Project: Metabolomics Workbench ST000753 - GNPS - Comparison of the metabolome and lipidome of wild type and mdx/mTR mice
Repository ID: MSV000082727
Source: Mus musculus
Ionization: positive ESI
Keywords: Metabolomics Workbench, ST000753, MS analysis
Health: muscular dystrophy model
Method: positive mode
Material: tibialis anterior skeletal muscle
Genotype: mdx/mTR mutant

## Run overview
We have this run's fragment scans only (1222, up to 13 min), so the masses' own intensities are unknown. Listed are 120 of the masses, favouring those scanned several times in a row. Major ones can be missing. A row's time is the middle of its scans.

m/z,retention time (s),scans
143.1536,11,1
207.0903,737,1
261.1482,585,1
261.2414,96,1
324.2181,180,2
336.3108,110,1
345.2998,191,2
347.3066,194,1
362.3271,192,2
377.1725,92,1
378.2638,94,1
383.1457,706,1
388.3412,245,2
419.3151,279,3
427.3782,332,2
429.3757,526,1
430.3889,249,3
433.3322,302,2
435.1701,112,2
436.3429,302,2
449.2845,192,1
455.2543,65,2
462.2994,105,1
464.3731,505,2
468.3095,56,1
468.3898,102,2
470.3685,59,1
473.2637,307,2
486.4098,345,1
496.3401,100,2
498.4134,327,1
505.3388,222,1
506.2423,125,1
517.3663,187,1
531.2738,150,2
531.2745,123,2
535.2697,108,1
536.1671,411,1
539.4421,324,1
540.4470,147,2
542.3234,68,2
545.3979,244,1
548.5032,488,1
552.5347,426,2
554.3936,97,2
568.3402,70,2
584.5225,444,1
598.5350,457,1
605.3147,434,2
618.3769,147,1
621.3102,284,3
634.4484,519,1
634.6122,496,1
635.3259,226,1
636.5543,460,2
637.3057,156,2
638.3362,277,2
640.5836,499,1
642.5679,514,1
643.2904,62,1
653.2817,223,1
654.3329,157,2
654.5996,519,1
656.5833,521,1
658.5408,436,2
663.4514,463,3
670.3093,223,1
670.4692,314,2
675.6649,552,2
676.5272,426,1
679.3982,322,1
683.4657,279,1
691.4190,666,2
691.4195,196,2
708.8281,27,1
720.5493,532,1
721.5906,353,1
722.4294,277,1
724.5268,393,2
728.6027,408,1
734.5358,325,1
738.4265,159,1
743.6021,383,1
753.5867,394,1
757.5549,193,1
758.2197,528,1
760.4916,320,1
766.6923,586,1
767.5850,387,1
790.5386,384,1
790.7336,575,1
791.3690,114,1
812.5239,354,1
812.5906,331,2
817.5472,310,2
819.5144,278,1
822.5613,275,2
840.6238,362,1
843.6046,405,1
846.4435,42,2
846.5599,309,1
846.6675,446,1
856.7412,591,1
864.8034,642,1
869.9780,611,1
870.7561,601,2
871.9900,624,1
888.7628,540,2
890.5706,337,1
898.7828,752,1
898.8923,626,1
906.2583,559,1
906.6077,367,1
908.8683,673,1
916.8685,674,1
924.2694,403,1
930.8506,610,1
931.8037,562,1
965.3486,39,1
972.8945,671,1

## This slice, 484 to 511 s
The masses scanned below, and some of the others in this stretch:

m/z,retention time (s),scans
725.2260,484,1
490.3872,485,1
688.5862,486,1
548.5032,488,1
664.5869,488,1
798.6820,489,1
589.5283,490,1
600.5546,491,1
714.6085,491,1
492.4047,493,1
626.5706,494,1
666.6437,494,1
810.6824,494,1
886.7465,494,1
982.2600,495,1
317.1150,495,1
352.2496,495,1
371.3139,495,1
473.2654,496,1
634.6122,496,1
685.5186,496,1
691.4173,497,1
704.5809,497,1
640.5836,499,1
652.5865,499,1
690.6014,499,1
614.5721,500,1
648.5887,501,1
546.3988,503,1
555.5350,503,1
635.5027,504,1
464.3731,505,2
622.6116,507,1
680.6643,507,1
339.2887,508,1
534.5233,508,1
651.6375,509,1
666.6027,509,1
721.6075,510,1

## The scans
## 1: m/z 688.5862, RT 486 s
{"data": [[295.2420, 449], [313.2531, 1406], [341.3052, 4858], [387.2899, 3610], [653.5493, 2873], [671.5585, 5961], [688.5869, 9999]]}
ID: Level 3: DG 18:0_22:5 | C43H74O5 | [M+NH4]+.
Fragment ions: 295.2420 C22H31+ | 313.2531 C22H33O+ | 341.3052 C21H41O3+ | 387.2899 C25H39O3+ | 653.5493 C43H73O4+ (H2O + NH3 lost) | 671.5585 C43H75O5+ (NH3 lost) | 688.5869 precursor

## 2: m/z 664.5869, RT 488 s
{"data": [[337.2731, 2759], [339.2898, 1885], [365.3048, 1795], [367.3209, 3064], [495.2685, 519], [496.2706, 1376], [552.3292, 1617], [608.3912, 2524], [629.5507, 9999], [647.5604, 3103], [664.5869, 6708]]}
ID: DG 38:3, C41H74O5, [M+NH4]+; diacylglycerol by its class-specific fragments. Only the total of carbons and double bonds is known.
Fragment ions: 337.2731 C21H37O3+ | 339.2898 C21H39O3+ | 365.3048 C23H41O3+ | 367.3209 C23H43O3+ | 629.5507 C41H73O4+ (H2O + NH3 lost) | 647.5604 C41H75O5+ (NH3 lost) | 664.5869 precursor

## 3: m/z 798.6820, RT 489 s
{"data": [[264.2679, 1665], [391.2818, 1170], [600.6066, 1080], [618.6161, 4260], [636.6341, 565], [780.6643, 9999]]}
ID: Likely formula C47H91NO8 ([M+H]+, ion C47H92NO8+). (p = 0.99). Class: Sphingolipids.
Fragment ions: 264.2679 C18H34N+ | 391.2818 C24H39O4+ | 600.6066 C41H78NO+ (C6H14O7 lost) | 618.6161 C41H80NO2+ (C6H12O6 lost) | 780.6643 C47H90NO7+ (H2O lost)

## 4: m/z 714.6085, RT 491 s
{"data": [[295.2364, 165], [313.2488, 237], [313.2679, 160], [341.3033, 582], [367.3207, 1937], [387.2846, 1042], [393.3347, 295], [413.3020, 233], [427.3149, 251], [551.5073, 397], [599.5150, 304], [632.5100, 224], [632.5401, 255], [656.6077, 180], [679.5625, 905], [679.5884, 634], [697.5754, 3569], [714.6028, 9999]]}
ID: Likely formula C45H76O5 ([M+NH4]+, ion C45H80NO5+). (p = 0.94). Class: Glycerolipids.
Fragment ions: 341.3033 C21H41O3+ | 367.3207 C23H43O3+ | 393.3347 C25H45O3+ | 413.3020 C27H41O3+ | 551.5073 C38H65NO+• | 599.5150 C43H67O+ | 632.5401 C43H70NO2+ | 679.5625 C45H75O4+ (H2O + NH3 lost) | 679.5884 C45H77NO3+• | 697.5754 C45H77O5+ (NH3 lost) | 714.6028 precursor

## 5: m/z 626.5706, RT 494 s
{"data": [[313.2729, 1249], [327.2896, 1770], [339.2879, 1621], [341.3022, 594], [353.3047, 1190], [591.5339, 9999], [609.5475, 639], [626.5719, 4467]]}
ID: Likely formula C38H72O5 ([M+NH4]+, ion C38H76NO5+). (p = 1.00). Class: Glycerolipids.
Fragment ions: 313.2729 C19H37O3+ | 327.2896 C20H39O3+ | 339.2879 C21H39O3+ | 341.3022 C21H41O3+ | 353.3047 C22H41O3+ | 591.5339 C38H71O4+ (H2O + NH3 lost) | 609.5475 C38H73O5+ (NH3 lost) | 626.5719 precursor

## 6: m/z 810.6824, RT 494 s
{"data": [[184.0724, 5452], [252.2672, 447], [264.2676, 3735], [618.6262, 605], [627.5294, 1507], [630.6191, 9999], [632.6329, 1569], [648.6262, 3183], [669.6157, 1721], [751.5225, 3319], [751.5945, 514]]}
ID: Level 3: HexCer 18:1;O2/24:1 | C48H91NO8 | [M+H]+. Double-bond positions are not determined.
Fragment ions: 252.2672 C17H34N+ | 264.2676 C18H34N+ | 630.6191 C42H80NO2+ (C6H12O6 lost) | 632.6329 C42H82NO2+ (C6H10O6 lost) | 648.6262 C42H82NO3+ (C6H10O5 lost) | 669.6157 C45H81O3+

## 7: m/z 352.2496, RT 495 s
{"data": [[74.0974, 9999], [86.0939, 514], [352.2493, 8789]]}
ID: Composition C20H34NO4+; not identified further. (p = 0.95).
Fragment ions: 74.0974 C4H12N+ | 352.2493 precursor

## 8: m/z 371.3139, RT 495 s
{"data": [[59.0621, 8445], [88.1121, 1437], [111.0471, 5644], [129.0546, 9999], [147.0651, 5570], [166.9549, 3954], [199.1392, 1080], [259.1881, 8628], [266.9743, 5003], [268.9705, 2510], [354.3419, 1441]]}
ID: Likely formula C22H42O4 ([M+H]+, ion C22H43O4+).

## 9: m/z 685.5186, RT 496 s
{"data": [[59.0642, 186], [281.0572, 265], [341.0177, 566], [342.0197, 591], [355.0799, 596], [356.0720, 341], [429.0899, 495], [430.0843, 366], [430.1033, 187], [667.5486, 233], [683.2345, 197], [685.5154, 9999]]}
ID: Ion formula probably C41H74KO5+. Another ion of the same compound would help confirm this.

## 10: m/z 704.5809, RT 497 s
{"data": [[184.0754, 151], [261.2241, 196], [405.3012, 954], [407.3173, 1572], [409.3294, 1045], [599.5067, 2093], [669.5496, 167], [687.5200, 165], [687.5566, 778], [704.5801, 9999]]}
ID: Composition C43H78NO6+; not identified further. (p = 0.99). Class: Glycerolipids.
Fragment ions: 184.0754 C12H10NO+ | 405.3012 C25H41O4+ | 407.3173 C25H43O4+ | 409.3294 C25H45O4+ | 687.5566 C43H75O6+ (NH3 lost) | 704.5801 precursor

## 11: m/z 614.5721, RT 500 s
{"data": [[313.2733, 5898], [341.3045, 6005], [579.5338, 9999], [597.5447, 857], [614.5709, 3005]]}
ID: diacylglycerol; DG 16:0_18:0; C37H72O5; [M+NH4]+.
Fragment ions: 313.2733 C19H37O3+ | 341.3045 C21H41O3+ | 579.5338 C37H71O4+ (H2O + NH3 lost) | 597.5447 C37H73O5+ (NH3 lost) | 614.5709 precursor

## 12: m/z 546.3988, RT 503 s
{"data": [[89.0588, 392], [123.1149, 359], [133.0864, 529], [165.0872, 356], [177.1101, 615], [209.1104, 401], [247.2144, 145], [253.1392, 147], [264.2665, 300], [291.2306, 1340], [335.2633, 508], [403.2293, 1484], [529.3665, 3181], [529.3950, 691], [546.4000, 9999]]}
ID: Ion formula probably C29H56NO8+.

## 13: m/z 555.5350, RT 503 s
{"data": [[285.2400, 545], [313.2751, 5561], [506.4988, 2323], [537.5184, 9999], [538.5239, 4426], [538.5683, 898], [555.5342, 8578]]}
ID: Composition C35H71O4+; not identified further. A better scan would help confirm this.

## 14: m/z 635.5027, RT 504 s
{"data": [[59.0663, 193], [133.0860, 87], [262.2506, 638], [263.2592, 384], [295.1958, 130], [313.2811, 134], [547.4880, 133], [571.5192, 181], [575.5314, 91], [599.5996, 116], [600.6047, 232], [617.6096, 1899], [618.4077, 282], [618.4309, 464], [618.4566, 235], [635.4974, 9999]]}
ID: Elutes with scan 11, and together they fit one molecule, C37H72O5, as [M+NH4]+ there and [M+K]+ here. That would make the ion C37H72KO5+.

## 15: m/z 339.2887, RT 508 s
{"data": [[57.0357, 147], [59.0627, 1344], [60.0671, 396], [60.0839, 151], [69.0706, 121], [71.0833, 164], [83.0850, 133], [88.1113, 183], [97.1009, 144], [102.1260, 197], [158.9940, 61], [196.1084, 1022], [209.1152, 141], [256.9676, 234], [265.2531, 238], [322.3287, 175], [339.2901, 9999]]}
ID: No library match. No formula scored well. Small ions: 97.1009 C7H13+, 88.1113 C5H14N+, 83.0850 C6H11+, 69.0706 C5H9+.

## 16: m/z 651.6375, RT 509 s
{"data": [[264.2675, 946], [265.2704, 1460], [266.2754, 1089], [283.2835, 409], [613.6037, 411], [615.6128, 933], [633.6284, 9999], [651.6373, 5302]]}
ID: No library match. Tentative formulas, best first: C41H83N2O3+, score 0.86. The first would be C41H82N2O3 as [M+H]+. Under C41H83N2O3+: fragment formulas: 633.6284 C41H81N2O2+, 264.2675 C18H34N+. Neutral losses: H2O to 633.6284.

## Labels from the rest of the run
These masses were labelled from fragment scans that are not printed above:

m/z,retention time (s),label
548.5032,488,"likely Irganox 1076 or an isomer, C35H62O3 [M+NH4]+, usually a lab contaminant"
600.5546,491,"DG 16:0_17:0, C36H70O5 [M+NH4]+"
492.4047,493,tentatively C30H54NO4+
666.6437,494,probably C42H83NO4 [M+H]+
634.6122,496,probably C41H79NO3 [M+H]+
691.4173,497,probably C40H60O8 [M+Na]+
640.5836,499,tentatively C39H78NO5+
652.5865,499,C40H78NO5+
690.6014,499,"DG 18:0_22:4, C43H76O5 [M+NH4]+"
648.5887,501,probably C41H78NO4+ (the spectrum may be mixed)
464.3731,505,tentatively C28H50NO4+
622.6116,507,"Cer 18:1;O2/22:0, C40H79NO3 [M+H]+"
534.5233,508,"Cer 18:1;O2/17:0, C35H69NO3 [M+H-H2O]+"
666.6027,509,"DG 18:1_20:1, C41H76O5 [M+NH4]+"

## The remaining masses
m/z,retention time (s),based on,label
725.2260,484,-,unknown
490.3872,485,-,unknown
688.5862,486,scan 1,"DG 18:0_22:5, C43H74O5 [M+NH4]+"
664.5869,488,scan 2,"DG 38:3, C41H74O5 [M+NH4]+"
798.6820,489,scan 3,probably C47H91NO8 [M+H]+
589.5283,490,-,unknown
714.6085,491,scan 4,probably C45H76O5 [M+NH4]+
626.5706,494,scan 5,probably C38H72O5 [M+NH4]+
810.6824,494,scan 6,"HexCer 18:1;O2/24:1, C48H91NO8 [M+H]+"
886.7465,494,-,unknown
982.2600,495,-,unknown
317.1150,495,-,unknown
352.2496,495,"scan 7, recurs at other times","C20H34NO4+ (perhaps background, or a peak's tail)"
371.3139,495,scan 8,probably C22H42O4 [M+H]+
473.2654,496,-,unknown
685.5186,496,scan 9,tentatively C41H74KO5+
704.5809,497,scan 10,C43H78NO6+
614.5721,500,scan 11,"DG 16:0_18:0, C37H72O5 [M+NH4]+"
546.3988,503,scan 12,tentatively C29H56NO8+
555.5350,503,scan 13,probably C35H71O4+
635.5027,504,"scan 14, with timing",probably [M+K]+ of the molecule that gives 614.5721 (DG 16:0_18:0)
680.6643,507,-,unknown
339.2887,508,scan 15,unknown
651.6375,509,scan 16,unknown
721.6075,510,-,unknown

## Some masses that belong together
- At 500 s, 2 masses probably come from one molecule, DG 16:0_18:0 (C37H72O5): 614.5721 [M+NH4]+ and 635.5027 [M+K]+.